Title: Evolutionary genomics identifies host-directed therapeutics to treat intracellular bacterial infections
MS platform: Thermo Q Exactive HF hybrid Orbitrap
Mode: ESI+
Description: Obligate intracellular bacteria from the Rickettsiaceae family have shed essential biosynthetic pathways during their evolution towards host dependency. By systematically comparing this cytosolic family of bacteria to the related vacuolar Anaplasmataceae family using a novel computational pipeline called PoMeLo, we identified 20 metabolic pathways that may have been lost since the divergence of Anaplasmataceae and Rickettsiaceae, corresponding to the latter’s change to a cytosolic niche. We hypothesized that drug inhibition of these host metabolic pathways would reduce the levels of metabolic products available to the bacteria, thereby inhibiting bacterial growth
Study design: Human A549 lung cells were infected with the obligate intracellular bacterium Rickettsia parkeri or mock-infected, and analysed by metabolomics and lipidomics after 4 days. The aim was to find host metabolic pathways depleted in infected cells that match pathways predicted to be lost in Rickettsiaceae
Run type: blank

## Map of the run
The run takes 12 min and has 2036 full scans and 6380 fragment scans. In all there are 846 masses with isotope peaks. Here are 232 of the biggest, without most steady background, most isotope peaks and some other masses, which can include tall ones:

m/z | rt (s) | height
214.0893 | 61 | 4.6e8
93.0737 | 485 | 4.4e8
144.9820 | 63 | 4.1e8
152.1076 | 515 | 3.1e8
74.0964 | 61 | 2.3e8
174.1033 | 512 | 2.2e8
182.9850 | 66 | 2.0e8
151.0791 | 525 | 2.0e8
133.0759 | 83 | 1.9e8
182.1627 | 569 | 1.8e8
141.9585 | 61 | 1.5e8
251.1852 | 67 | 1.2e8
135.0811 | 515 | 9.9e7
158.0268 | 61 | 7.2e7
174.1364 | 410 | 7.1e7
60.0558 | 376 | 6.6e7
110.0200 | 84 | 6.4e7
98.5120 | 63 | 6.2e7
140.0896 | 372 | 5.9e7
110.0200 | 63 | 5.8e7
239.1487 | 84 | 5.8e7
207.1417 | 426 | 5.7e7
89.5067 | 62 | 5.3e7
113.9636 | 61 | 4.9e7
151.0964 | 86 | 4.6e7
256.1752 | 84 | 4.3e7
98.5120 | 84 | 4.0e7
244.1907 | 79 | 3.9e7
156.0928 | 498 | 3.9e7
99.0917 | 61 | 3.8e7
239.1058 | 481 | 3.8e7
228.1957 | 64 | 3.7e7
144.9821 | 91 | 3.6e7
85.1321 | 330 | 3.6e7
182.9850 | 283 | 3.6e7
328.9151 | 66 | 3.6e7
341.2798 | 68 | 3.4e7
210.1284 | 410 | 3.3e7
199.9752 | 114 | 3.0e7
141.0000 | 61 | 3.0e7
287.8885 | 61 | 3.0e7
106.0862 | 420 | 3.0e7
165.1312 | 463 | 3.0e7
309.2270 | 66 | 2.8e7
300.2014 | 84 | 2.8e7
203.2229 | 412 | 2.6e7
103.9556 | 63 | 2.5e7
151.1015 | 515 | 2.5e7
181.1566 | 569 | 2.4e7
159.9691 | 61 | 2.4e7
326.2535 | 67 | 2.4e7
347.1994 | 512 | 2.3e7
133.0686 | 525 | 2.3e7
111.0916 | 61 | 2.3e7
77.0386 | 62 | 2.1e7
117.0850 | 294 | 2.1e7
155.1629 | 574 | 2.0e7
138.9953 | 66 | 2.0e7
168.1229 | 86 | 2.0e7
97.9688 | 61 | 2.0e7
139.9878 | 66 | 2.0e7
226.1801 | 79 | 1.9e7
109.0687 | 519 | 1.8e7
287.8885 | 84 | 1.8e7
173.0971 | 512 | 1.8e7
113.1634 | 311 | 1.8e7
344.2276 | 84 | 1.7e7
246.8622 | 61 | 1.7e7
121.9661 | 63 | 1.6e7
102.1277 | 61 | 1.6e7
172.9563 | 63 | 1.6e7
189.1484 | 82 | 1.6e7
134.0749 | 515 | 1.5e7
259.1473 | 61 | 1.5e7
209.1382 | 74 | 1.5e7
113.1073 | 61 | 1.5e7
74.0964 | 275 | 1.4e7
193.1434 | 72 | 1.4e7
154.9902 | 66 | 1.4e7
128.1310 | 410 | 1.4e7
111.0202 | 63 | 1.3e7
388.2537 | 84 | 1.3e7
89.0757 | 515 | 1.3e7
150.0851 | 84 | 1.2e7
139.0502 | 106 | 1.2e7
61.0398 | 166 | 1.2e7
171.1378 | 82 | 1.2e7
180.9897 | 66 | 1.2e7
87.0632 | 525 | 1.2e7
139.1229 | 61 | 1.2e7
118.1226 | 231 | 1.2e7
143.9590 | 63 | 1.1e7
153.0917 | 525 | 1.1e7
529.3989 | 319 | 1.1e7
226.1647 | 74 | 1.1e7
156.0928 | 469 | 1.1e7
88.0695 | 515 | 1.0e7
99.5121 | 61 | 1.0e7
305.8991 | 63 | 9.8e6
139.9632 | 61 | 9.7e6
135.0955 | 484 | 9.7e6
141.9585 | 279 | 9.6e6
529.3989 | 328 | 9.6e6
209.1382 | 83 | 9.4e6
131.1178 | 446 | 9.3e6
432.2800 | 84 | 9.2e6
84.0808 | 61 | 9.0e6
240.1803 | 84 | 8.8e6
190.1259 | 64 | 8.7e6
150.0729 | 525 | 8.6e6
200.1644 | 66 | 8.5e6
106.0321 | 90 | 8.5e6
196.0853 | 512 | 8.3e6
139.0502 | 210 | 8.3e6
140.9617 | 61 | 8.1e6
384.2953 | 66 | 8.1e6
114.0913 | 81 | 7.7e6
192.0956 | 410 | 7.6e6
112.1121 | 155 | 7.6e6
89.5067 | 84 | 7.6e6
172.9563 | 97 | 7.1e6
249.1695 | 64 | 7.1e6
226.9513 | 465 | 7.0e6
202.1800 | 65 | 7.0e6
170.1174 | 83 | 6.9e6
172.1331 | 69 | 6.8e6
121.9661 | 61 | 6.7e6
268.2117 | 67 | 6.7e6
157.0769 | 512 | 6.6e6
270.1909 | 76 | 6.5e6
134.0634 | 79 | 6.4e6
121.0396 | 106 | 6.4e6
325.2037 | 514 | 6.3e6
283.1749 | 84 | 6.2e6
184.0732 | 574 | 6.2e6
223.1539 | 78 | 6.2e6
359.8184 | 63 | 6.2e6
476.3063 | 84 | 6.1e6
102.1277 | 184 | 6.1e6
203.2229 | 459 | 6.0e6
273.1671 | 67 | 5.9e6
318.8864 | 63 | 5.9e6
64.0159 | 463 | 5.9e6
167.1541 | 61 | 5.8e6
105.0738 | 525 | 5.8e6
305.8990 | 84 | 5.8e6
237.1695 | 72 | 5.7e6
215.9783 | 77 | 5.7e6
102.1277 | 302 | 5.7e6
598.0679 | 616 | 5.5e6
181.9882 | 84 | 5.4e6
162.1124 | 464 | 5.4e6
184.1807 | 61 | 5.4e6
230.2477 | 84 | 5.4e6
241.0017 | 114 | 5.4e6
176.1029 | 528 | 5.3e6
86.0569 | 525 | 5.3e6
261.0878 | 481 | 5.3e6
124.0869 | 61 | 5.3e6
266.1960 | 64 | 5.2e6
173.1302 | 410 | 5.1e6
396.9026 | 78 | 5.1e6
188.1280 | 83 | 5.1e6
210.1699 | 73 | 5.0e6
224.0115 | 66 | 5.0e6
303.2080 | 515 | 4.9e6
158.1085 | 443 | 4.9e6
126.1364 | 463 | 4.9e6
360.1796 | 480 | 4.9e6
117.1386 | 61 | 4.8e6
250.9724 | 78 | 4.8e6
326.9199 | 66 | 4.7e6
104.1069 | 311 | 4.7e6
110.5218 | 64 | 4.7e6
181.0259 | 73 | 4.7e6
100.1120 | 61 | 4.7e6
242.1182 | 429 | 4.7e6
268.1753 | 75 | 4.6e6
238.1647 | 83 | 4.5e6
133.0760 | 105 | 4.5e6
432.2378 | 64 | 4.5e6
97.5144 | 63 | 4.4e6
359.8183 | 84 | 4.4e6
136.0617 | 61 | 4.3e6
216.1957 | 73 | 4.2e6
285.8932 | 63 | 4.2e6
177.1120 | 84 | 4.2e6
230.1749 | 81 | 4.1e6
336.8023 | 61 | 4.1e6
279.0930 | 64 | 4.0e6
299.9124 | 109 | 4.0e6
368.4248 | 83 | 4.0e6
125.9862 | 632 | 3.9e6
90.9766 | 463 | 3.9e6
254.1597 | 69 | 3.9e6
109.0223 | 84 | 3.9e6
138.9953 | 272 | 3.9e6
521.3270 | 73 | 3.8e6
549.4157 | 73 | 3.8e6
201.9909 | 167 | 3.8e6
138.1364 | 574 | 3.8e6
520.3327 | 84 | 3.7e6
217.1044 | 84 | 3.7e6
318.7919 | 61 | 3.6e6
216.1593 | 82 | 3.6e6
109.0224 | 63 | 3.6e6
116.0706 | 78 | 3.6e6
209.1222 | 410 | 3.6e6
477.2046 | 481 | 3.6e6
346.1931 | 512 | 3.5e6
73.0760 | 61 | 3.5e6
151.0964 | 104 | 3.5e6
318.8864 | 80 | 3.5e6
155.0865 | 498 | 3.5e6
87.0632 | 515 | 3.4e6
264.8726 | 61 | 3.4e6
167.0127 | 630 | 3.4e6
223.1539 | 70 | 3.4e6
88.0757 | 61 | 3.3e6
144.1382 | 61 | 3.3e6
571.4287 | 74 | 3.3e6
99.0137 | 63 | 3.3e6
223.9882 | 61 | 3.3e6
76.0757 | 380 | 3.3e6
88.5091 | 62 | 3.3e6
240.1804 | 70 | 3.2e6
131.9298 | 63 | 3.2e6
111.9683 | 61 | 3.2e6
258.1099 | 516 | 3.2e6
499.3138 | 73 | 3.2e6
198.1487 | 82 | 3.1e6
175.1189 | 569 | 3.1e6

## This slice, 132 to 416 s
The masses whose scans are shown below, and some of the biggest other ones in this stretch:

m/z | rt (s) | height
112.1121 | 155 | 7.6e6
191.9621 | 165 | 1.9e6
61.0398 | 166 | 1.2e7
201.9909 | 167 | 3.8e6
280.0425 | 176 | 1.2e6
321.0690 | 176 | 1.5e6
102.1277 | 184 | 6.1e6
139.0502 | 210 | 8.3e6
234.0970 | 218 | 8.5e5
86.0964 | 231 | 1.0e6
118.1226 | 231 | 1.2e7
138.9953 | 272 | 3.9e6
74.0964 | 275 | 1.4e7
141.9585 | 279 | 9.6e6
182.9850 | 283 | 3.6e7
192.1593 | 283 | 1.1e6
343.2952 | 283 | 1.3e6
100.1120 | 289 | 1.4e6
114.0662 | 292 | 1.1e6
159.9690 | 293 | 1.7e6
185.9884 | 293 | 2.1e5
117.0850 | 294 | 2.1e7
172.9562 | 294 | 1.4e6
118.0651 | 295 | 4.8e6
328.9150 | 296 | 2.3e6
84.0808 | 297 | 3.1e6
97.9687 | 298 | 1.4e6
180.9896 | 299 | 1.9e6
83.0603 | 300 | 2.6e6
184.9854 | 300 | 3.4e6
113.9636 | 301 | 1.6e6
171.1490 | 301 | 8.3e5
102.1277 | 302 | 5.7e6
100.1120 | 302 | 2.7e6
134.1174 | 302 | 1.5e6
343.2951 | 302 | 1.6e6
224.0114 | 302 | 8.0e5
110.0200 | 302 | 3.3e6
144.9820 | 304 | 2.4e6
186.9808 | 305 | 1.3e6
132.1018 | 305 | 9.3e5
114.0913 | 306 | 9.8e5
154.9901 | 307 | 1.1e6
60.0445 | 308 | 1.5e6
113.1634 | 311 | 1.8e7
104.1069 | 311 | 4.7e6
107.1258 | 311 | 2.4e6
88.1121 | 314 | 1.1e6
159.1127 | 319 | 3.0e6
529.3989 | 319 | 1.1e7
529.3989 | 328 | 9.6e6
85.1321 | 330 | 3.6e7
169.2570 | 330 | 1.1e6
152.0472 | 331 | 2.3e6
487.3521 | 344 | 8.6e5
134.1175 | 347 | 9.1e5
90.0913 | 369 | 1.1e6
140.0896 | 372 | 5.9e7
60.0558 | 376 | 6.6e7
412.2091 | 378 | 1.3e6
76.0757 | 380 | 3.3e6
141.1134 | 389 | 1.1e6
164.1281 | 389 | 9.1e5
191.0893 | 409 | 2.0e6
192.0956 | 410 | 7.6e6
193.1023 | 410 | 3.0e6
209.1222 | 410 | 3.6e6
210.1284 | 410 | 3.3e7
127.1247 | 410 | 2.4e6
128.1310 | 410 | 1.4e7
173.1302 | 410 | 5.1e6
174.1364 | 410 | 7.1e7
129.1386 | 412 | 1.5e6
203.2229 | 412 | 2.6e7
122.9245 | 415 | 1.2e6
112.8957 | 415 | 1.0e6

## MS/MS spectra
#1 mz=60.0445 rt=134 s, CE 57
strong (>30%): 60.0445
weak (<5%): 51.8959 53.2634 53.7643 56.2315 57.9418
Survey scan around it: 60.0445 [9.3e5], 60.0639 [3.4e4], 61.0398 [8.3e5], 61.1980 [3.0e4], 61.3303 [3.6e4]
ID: Composition C2H6NO+; not identified further. Possibly formed in the source.

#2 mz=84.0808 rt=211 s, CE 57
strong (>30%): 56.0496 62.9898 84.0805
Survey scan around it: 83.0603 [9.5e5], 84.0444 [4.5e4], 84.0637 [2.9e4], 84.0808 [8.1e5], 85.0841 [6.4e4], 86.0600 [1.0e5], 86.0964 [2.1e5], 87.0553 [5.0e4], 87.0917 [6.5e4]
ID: Likely formula C5H9N ([M+H]+, ion C5H10N+). A better scan would help confirm this.
Fragment ions: 84.0805 C5H10N+ (precursor); 56.0496 C3H6N+ loss of C2H4
Possible structures for C5H9N [M+H]+ (probability): Pentanenitrile, CCCCC#N (28%); 2-Methylbutyronitrile, CCC(C)C#N (3%); other (69%)

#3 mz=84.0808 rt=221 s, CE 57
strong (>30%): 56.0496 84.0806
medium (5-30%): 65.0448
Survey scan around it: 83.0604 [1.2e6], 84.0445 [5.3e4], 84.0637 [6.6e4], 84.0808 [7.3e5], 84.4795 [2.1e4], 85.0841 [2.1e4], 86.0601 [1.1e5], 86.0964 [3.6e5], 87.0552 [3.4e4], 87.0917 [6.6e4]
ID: Likely formula C5H9N ([M+H]+, ion C5H10N+). A better scan would help confirm this.
Fragment ions: 84.0806 C5H10N+ (precursor); 56.0496 C3H6N+ loss of C2H4
Possible structures for C5H9N [M+H]+ (probability): Pentanenitrile, CCCCC#N (28%); 2-Methylbutyronitrile, CCC(C)C#N (3%); other (69%)

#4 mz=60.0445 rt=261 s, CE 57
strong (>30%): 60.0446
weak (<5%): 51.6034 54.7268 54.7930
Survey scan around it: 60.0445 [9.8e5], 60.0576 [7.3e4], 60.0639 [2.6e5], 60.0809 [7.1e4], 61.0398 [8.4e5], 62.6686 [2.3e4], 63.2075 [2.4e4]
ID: Composition C2H6NO+; not identified further. Possibly formed in the source.

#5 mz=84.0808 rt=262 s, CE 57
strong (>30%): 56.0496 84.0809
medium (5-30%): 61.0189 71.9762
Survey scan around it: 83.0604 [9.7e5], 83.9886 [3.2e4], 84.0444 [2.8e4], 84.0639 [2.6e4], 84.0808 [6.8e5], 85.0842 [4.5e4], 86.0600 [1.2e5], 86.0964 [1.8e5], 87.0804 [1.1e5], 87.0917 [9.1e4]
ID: Likely formula C5H9N ([M+H]+, ion C5H10N+).

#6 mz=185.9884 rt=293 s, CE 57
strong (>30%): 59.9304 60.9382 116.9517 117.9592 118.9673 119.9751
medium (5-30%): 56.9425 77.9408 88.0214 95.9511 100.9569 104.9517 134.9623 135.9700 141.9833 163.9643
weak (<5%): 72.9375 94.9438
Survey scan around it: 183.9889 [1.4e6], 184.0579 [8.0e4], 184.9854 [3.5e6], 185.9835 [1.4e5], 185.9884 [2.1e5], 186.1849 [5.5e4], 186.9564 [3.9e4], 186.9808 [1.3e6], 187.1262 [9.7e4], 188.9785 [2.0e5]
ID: Likely inorganic or metal-containing ion.

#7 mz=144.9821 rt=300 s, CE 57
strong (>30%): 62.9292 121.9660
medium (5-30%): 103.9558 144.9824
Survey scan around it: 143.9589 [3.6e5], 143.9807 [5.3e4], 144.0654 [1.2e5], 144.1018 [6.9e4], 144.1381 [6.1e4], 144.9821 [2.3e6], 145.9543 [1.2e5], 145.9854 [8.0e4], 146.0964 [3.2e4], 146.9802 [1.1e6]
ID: Likely inorganic or metal-containing ion.

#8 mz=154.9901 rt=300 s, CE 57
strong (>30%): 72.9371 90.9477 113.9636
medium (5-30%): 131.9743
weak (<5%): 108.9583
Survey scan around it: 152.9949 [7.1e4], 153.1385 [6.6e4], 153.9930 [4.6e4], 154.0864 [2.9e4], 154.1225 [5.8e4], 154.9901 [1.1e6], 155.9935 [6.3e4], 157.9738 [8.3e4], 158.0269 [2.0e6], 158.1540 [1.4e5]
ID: Likely inorganic or metal-containing ion.

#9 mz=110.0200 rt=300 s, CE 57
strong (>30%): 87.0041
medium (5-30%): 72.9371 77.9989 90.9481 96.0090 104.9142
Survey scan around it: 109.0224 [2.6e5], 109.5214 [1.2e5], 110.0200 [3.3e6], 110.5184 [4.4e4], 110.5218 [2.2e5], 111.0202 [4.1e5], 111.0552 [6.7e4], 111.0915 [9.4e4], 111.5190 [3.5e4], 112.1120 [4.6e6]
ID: Likely inorganic or metal-containing ion. A better scan would help confirm this.

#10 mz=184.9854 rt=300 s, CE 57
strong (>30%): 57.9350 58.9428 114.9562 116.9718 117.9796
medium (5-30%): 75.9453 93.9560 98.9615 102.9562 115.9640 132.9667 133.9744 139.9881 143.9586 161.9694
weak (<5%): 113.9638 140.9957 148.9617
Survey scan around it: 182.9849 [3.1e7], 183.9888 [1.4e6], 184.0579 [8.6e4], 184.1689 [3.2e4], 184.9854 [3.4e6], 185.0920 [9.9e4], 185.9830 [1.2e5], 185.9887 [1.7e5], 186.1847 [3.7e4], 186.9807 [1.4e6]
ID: Likely inorganic or metal-containing ion.

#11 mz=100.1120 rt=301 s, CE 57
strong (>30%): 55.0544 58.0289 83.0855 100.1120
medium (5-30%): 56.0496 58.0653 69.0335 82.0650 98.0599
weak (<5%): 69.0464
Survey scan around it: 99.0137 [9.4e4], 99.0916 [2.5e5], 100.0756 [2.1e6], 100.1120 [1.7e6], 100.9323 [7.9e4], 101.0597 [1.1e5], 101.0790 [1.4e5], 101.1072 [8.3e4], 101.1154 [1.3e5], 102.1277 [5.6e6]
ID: C6H13N, seen as [M+H]+. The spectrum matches Cyclohexylamine, NC1CCCCC1 (MSI level 2). Stereochemistry is not determined.
Fragment ions: 100.1120 C6H14N+ (precursor); 83.0855 C6H11+ loss of NH3; 55.0544 C4H7+ loss of C2H7N

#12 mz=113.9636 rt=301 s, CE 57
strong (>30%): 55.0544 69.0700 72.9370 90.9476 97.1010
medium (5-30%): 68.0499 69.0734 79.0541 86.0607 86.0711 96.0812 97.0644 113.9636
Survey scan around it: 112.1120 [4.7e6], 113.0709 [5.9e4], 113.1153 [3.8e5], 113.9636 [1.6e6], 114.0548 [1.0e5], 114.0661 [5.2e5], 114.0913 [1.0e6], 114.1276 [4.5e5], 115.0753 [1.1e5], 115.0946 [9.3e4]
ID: Likely iron adduct ion: FeC2H4NO+. A better scan would help confirm this. The spectrum may be mixed.

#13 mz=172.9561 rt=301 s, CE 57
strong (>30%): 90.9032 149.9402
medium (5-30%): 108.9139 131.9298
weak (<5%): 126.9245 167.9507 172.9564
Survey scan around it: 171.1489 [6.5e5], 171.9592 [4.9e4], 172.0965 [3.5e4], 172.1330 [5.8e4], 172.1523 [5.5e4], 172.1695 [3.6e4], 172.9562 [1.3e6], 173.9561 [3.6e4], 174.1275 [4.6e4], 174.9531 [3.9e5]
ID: Likely inorganic or metal-containing ion.

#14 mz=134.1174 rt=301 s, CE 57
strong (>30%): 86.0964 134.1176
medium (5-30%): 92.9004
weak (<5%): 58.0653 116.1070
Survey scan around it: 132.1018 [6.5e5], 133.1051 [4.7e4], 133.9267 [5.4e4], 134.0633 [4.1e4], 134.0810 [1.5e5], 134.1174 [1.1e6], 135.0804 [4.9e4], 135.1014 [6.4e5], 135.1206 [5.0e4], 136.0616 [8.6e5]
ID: Composition C6H16NO2+; not identified further.
Fragment ions: 134.1176 C6H16NO2+ (precursor); 86.0964 C5H12N+ loss of CH4O2

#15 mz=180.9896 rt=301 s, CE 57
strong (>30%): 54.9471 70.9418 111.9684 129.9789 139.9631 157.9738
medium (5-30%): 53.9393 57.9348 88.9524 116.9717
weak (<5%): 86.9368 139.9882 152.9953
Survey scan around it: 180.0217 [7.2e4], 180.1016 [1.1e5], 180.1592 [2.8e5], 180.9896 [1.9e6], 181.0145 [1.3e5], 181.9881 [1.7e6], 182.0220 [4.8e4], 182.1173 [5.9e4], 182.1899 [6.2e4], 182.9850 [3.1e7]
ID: Likely inorganic or metal-containing ion.

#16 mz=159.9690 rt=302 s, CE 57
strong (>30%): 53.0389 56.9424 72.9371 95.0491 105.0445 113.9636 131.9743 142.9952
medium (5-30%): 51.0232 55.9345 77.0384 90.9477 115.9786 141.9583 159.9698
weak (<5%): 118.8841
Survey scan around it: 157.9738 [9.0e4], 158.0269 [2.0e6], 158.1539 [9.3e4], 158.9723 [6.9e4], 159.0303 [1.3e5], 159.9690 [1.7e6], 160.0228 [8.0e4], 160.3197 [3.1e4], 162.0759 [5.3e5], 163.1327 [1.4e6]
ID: Likely iron adduct ion: FeC3H6NO3+.

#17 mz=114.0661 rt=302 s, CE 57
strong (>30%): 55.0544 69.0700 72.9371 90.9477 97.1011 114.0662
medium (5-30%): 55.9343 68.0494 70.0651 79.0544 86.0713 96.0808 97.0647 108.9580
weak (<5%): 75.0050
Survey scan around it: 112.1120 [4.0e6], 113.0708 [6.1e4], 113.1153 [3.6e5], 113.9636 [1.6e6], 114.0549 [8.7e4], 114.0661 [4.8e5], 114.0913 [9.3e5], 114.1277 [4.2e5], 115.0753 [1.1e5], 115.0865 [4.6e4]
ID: Tentative composition C4H8N3O+. The spectrum may be mixed.

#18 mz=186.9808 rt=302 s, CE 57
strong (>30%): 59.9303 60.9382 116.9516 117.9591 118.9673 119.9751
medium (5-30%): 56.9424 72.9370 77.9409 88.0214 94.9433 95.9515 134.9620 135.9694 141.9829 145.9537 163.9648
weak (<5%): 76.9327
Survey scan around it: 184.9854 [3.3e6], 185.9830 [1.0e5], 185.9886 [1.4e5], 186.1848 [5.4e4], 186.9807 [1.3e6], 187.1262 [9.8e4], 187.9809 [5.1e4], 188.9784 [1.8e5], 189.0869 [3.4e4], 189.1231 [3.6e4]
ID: Likely inorganic or metal-containing ion.

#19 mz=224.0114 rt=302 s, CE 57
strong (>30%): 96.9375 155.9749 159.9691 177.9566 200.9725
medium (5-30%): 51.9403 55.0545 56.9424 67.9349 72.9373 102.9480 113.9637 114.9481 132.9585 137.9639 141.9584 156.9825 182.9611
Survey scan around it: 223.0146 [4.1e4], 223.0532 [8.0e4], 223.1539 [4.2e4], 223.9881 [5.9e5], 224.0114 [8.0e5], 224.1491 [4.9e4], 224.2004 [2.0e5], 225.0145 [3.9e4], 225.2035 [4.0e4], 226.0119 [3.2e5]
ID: Likely inorganic or metal-containing ion. The spectrum may be mixed.

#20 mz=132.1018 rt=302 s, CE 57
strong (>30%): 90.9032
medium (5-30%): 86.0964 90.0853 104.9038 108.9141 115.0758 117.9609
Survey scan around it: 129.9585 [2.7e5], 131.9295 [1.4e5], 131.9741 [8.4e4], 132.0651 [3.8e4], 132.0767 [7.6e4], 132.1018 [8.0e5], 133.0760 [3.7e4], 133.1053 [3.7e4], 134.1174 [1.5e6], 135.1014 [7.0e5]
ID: Likely formula C6H13NO2 ([M+H]+, ion C6H14NO2+). Much of the strong signal is not assigned to this ion.

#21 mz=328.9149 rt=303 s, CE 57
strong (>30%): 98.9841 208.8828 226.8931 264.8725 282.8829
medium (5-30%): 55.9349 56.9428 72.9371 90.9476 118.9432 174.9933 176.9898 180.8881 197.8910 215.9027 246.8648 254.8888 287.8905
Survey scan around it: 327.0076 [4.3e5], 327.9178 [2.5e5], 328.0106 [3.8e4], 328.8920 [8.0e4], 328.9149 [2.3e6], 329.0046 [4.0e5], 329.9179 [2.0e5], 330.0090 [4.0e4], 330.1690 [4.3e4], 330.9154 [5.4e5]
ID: Likely inorganic or metal-containing ion.

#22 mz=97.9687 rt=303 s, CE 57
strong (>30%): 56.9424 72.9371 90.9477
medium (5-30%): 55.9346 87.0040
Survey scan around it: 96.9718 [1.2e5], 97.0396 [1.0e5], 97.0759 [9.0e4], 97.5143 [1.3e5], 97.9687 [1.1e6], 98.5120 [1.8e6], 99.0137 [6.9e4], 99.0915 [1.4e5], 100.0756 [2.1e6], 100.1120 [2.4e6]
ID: Likely inorganic or metal-containing ion.

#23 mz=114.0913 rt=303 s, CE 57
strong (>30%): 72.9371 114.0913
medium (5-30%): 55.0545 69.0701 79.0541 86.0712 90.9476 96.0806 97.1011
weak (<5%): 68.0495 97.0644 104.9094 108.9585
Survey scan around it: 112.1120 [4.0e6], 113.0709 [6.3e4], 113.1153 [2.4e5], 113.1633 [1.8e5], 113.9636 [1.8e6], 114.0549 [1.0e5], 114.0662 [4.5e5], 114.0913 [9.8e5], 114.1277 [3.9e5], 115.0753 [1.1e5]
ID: Composition C6H12NO+; not identified further. The spectrum may be mixed.

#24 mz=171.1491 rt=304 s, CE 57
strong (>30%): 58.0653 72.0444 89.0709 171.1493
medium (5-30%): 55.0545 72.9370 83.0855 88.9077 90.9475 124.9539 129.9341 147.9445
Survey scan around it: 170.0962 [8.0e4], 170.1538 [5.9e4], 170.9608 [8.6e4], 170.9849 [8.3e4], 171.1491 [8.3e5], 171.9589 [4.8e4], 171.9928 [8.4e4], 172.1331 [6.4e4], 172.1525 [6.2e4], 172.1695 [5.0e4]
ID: Tentatively 3-Cyclohexyl-1,1-dimethylurea, CN(C)C(=O)NC1CCCCC1 (C9H18N2O, [M+H]+).
Fragment ions: 171.1493 C9H19N2O+ (precursor); 89.0709 C3H9N2O+ loss of C6H10; 83.0855 C6H11+ loss of C3H8N2O; 72.0444 C3H6NO+ loss of C6H13N; 58.0653 C3H8N+; 55.0545 C4H7+
Possible structures for C9H18N2O [M+H]+ (probability): 3-Cyclohexyl-1,1-dimethylurea, CN(C)C(=O)NC1CCCCC1 (69%); other (31%)

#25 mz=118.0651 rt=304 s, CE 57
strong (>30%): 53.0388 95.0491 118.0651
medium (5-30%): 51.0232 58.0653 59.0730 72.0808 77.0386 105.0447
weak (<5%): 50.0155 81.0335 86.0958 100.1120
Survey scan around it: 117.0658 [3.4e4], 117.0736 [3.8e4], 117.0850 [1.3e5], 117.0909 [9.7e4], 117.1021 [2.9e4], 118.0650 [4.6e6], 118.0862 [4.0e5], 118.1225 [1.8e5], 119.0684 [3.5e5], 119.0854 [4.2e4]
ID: Composition C8H8N+; not identified further.

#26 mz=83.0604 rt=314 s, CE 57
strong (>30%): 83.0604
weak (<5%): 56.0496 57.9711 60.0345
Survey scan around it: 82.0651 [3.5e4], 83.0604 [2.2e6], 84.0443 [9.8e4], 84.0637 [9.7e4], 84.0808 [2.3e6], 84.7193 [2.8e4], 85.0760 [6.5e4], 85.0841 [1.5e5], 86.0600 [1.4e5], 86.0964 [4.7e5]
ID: Likely formula C4H6N2 ([M+H]+, ion C4H7N2+).
Fragment ions: 83.0604 C4H7N2+ (precursor); 56.0496 C3H6N+ loss of HCN
Possible structures for C4H6N2 [M+H]+ (probability): Fomepizole, Cc1cn[nH]c1 (41%); 1-Methylimidazole, Cn1ccnc1 (10%); N-methylpyrazole, Cn1cccn1 (4%); other (45%)

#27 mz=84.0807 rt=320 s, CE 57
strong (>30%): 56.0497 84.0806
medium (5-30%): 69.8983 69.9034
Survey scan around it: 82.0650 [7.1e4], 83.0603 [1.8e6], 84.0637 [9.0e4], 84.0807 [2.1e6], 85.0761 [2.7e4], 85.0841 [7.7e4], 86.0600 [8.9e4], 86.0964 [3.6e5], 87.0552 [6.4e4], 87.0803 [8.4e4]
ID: Likely formula C5H9N ([M+H]+, ion C5H10N+).
Fragment ions: 84.0806 C5H10N+ (precursor); 56.0497 C3H6N+ loss of C2H4
Possible structures for C5H9N [M+H]+ (probability): Pentanenitrile, CCCCC#N (17%); other (83%)

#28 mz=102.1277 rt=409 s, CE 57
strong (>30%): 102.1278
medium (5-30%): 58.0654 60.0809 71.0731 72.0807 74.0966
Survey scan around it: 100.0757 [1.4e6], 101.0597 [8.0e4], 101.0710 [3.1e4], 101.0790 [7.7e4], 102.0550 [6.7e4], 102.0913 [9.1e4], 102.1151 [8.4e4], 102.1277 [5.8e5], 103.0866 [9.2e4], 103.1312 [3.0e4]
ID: Composition C6H16N+; not identified further.
Fragment ions: 102.1278 C6H16N+ (precursor); 74.0966 C4H12N+ loss of C2H4; 72.0807 C4H10N+ loss of C2H6; 60.0809 C3H10N+ loss of C3H6; 58.0654 C3H8N+ loss of C3H8

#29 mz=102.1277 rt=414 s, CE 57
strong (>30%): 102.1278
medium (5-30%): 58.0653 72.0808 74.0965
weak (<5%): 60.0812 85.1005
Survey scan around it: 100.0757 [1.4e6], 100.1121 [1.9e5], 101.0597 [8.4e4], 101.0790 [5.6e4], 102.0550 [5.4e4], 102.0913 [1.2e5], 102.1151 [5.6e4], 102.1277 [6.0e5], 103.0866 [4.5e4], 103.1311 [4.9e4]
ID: Likely formula C6H15N ([M+H]+, ion C6H16N+).
Fragment ions: 102.1278 C6H16N+ (precursor); 85.1005 C6H13+ loss of NH3; 74.0965 C4H12N+ loss of C2H4; 72.0808 C4H10N+ loss of C2H6; 60.0812 C3H10N+ loss of C3H6; 58.0653 C3H8N+ loss of C3H8
Possible structures for C6H15N [M+H]+ (probability): Triethylamine, CCN(CC)CC (37%); hexylamine, CCCCCCN (15%); 2-methylpentan-1-amine, CCCC(C)CN (3%); other (45%)

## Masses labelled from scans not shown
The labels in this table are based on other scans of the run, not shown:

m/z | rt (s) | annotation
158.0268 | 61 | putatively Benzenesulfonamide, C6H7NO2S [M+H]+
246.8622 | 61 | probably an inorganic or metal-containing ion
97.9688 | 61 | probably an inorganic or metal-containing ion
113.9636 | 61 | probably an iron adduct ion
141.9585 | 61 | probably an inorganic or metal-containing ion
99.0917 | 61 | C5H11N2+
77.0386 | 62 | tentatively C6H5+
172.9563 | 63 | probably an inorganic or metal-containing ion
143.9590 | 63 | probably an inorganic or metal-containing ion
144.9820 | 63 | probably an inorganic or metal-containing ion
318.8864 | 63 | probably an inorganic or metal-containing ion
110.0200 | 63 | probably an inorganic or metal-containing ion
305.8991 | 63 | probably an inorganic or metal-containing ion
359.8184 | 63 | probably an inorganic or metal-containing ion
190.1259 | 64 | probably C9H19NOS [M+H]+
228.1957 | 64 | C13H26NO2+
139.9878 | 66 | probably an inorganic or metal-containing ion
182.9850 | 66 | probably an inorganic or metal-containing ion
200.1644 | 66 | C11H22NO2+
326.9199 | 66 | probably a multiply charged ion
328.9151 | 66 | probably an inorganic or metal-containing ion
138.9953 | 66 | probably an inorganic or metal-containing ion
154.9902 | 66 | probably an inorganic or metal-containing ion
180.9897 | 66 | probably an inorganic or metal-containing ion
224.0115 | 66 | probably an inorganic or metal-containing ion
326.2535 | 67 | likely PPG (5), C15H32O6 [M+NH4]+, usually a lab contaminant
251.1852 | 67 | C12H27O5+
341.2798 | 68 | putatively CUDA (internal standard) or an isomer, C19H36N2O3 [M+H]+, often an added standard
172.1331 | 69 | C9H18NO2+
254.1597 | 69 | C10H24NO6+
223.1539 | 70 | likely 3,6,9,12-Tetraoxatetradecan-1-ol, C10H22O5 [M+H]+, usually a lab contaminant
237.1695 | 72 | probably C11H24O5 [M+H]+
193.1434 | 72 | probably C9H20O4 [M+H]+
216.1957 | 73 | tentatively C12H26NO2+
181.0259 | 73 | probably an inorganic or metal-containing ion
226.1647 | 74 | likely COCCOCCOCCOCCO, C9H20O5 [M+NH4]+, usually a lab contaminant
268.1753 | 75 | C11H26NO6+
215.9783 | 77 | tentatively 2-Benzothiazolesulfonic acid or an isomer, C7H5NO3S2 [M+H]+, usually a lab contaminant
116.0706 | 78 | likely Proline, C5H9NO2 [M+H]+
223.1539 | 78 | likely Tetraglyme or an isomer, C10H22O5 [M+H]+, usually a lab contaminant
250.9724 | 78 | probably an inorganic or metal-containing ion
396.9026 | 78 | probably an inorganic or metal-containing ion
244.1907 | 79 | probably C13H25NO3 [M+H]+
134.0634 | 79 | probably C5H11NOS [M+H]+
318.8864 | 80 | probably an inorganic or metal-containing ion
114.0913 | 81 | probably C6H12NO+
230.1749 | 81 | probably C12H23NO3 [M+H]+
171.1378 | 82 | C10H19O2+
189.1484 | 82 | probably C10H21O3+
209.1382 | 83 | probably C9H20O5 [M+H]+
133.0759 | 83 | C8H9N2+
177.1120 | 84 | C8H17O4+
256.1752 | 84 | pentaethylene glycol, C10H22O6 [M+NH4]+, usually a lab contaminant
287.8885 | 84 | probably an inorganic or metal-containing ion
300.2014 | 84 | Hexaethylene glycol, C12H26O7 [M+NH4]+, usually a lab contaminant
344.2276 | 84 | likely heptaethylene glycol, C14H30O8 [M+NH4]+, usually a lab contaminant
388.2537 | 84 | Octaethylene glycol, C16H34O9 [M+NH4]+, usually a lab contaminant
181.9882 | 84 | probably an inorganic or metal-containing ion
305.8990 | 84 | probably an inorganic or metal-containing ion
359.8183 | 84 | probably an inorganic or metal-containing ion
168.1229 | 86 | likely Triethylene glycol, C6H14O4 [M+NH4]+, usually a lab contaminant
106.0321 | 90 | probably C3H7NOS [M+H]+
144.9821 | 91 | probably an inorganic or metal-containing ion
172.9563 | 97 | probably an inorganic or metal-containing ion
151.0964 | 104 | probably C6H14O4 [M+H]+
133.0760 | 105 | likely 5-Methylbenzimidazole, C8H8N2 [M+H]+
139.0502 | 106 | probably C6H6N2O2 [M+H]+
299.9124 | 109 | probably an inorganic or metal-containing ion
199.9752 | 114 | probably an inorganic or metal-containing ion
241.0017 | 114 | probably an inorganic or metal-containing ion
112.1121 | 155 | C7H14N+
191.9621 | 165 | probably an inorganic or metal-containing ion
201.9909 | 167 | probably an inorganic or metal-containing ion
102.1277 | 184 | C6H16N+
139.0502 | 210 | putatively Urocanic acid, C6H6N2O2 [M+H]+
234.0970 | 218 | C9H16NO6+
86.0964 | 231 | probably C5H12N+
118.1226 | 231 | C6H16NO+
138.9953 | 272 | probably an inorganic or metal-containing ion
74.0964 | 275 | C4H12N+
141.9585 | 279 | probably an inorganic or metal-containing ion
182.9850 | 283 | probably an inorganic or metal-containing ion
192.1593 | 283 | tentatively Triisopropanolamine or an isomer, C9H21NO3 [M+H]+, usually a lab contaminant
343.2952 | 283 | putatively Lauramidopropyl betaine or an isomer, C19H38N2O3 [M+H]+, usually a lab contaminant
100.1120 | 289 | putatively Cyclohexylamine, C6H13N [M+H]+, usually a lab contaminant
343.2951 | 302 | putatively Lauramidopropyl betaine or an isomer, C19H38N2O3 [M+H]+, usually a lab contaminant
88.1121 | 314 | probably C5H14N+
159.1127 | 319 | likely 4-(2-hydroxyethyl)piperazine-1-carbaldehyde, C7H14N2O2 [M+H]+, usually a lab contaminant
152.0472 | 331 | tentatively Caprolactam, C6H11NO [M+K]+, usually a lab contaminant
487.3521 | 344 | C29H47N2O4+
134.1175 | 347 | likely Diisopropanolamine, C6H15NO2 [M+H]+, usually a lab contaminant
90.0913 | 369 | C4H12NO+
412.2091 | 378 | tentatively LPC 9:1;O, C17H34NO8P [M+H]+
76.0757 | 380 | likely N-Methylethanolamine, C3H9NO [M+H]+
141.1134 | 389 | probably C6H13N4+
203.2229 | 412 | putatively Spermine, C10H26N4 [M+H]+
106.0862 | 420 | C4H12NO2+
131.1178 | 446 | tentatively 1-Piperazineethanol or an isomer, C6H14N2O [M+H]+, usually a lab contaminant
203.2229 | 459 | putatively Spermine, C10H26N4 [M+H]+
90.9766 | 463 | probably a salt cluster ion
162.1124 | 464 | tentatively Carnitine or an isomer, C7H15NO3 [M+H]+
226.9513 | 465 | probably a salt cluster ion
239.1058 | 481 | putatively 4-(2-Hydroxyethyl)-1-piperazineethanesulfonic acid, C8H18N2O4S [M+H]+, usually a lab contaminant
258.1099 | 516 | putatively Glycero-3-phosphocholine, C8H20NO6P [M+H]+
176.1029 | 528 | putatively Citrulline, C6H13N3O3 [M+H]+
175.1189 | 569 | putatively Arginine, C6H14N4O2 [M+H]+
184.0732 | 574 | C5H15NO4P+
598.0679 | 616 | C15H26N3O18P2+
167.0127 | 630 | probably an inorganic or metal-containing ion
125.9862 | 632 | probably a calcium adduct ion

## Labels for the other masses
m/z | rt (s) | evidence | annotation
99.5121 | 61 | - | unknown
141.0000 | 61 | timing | probably [M+H-NH3]+ of the molecule that gives 158.0268 (putatively Benzenesulfonamide)
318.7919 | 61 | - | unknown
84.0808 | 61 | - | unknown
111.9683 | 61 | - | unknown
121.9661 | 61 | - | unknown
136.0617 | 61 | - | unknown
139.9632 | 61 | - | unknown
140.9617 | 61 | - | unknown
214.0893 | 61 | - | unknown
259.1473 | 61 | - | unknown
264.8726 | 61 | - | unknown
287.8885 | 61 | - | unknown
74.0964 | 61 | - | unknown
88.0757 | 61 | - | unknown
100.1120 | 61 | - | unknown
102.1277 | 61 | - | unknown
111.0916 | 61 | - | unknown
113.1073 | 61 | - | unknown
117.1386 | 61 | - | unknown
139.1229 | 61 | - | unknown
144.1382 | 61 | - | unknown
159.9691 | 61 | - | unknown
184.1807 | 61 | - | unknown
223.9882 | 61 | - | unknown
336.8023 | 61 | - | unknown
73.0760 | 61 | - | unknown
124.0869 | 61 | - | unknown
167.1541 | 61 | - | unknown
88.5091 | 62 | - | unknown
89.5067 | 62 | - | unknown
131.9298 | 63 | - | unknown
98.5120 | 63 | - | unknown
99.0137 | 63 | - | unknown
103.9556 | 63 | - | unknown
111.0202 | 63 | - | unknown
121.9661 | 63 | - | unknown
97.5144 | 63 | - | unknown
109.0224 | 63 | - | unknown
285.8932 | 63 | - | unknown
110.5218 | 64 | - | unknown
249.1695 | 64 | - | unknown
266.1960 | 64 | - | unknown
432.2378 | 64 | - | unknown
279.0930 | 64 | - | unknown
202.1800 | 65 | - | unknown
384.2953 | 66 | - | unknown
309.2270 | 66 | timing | probably [M+H]+ of the molecule that gives 326.2535 (likely PPG (5)), usually a lab contaminant
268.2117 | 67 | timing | probably [M+NH4]+ of the molecule that gives 251.1852 (C12H26O5)
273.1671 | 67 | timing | probably [M+Na]+ of the molecule that gives 251.1852 (C12H26O5)
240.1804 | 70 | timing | probably [M+NH4]+ of the molecule that gives 223.1539 (likely 3,6,9,12-Tetraoxatetradecan-1-ol), usually a lab contaminant
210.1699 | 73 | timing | probably [M+NH4]+ of the molecule that gives 193.1434 (C9H20O4)
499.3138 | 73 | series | probably an ethoxylated polymer, one of a series 44.026 Da apart in neutral mass
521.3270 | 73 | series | probably an ethoxylated polymer, one of a series 44.026 Da apart in neutral mass
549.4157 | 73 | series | probably an ethoxylated polymer, one of a series 44.026 Da apart in neutral mass
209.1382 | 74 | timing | probably [M+H]+ of the molecule that gives 226.1647 (likely COCCOCCOCCOCCO), usually a lab contaminant
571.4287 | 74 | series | probably an ethoxylated polymer, one of a series 44.026 Da apart in neutral mass
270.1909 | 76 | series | probably an ethoxylated polymer, one of a series 44.026 Da apart in neutral mass
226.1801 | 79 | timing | probably [M+H-H2O]+ of the molecule that gives 244.1907 (C13H25NO3)
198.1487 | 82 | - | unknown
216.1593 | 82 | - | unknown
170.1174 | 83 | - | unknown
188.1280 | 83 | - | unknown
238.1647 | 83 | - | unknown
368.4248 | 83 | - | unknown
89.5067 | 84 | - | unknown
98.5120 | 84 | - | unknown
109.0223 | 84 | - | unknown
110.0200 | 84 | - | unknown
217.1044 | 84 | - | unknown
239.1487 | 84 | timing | probably [M+H]+ of the molecule that gives 256.1752 (pentaethylene glycol), usually a lab contaminant
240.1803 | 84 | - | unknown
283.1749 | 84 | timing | probably [M+H]+ of the molecule that gives 300.2014 (Hexaethylene glycol), usually a lab contaminant
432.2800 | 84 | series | probably an ethoxylated polymer, one of a series 44.026 Da apart in neutral mass
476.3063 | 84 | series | probably an ethoxylated polymer, one of a series 44.026 Da apart in neutral mass
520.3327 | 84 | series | probably an ethoxylated polymer, one of a series 44.026 Da apart in neutral mass
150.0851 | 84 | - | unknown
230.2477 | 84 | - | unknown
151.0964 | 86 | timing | probably [M+H]+ of the molecule that gives 168.1229 (likely Triethylene glycol), usually a lab contaminant
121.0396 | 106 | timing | probably [M+H-H2O]+ of the molecule that gives 139.0502 (C6H6N2O2)
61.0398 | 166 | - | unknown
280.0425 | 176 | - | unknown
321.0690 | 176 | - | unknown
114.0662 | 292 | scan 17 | tentatively C4H8N3O+ (the spectrum may be mixed)
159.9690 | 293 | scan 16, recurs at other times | probably an iron adduct ion (perhaps background, or a peak's tail)
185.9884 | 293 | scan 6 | probably an inorganic or metal-containing ion
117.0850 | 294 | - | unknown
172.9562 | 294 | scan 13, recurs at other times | probably an inorganic or metal-containing ion (perhaps background, or a peak's tail)
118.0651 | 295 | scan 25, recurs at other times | probably C8H8N+ (perhaps background, or a peak's tail)
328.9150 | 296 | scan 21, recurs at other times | probably an inorganic or metal-containing ion (perhaps background, or a peak's tail)
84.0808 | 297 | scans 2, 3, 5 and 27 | probably C5H9N [M+H]+
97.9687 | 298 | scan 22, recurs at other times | probably an inorganic or metal-containing ion (perhaps background, or a peak's tail)
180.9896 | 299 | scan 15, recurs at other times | probably an inorganic or metal-containing ion (perhaps background, or a peak's tail)
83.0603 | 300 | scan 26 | probably C4H6N2 [M+H]+
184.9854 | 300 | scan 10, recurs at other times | probably an inorganic or metal-containing ion (perhaps background, or a peak's tail)
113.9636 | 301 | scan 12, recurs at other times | probably an iron adduct ion (perhaps background, or a peak's tail)
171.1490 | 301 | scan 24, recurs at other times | tentatively 3-Cyclohexyl-1,1-dimethylurea, C9H18N2O [M+H]+ (perhaps background, or a peak's tail)
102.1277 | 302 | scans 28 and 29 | probably C6H15N [M+H]+
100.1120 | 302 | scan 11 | putatively Cyclohexylamine, C6H13N [M+H]+, usually a lab contaminant
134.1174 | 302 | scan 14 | C6H16NO2+
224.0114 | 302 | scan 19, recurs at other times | probably an inorganic or metal-containing ion (perhaps background, or a peak's tail)
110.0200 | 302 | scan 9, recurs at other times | probably an inorganic or metal-containing ion (perhaps background, or a peak's tail)
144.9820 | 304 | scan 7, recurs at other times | probably an inorganic or metal-containing ion (perhaps background, or a peak's tail)
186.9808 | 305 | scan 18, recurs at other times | probably an inorganic or metal-containing ion (perhaps background, or a peak's tail)
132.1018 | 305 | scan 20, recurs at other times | probably C6H13NO2 [M+H]+ (the spectrum may be mixed) (perhaps background, or a peak's tail)
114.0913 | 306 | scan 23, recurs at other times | probably C6H12NO+ (the spectrum may be mixed) (perhaps background, or a peak's tail)
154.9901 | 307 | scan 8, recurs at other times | probably an inorganic or metal-containing ion (perhaps background, or a peak's tail)
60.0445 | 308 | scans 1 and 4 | probably C2H6NO+
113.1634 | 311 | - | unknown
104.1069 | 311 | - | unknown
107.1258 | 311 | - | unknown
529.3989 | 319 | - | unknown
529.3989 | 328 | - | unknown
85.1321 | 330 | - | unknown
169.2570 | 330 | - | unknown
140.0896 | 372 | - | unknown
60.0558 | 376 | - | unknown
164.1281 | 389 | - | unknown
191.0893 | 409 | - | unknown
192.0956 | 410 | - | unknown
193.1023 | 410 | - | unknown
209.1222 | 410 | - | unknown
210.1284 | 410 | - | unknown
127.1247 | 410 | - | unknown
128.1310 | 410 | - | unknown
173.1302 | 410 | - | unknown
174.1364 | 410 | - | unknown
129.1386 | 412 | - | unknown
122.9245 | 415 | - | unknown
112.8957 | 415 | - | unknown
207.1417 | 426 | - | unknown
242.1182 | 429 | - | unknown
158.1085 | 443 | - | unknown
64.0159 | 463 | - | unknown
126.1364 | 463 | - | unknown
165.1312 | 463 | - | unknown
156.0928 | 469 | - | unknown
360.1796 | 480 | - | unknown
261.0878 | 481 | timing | probably [M+Na]+ of the molecule that gives 239.1058 (C8H18N2O4S), usually a lab contaminant
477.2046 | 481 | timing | probably [2M+H]+ of the molecule that gives 239.1058 (C8H18N2O4S), usually a lab contaminant
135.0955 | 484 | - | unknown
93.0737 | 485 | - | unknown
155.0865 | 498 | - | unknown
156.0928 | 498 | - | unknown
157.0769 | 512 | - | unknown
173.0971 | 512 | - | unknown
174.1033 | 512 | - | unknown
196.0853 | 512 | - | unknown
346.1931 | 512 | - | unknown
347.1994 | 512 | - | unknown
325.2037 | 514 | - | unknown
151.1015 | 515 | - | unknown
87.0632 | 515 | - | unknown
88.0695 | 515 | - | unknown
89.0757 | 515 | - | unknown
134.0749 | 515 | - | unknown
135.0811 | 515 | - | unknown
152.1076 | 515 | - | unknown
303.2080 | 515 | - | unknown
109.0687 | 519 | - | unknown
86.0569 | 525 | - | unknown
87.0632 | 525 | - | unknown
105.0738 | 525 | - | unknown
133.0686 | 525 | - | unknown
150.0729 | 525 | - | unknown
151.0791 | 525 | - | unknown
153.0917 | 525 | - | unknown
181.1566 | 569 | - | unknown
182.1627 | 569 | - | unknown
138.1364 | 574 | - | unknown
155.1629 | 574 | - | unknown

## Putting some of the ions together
- At 61 s, 2 masses probably come from one molecule, putatively Benzenesulfonamide (C6H7NO2S): 158.0268 [M+H]+ and 141.0000 [M+H-NH3]+.
- At 67 s, 2 masses probably come from one molecule, likely PPG (5) (C15H32O6), usually a lab contaminant: 326.2535 [M+NH4]+ and 309.2270 [M+H]+.
- At 67 s, 3 masses probably come from one molecule, C12H26O5: 251.1852 [M+H]+, 273.1671 [M+Na]+ and 268.2117 [M+NH4]+.
- At 70 s, 2 masses probably come from one molecule, likely 3,6,9,12-Tetraoxatetradecan-1-ol (C10H22O5), usually a lab contaminant: 223.1539 [M+H]+ and 240.1804 [M+NH4]+.
- At 72 s, 2 masses probably come from one molecule, C9H20O4: 193.1434 [M+H]+ and 210.1699 [M+NH4]+.
- At 74 s, 2 masses probably come from one molecule, likely COCCOCCOCCOCCO (C9H20O5), usually a lab contaminant: 226.1647 [M+NH4]+ and 209.1382 [M+H]+.
- At 79 s, 2 masses probably come from one molecule, C13H25NO3: 244.1907 [M+H]+ and 226.1801 [M+H-H2O]+.
- At 84 s, 2 masses probably come from one molecule, pentaethylene glycol (C10H22O6), usually a lab contaminant: 256.1752 [M+NH4]+ and 239.1487 [M+H]+.
- At 84 s, 2 masses probably come from one molecule, Hexaethylene glycol (C12H26O7), usually a lab contaminant: 300.2014 [M+NH4]+ and 283.1749 [M+H]+.
- At 86 s, 2 masses probably come from one molecule, likely Triethylene glycol (C6H14O4), usually a lab contaminant: 168.1229 [M+NH4]+ and 151.0964 [M+H]+.
- At 106 s, 2 masses probably come from one molecule, C6H6N2O2: 139.0502 [M+H]+ and 121.0396 [M+H-H2O]+.
- At 481 s, 3 masses probably come from one molecule, putatively 4-(2-Hydroxyethyl)-1-piperazineethanesulfonic acid (C8H18N2O4S), usually a lab contaminant: 239.1058 [M+H]+, 261.0878 [M+Na]+ and 477.2046 [2M+H]+.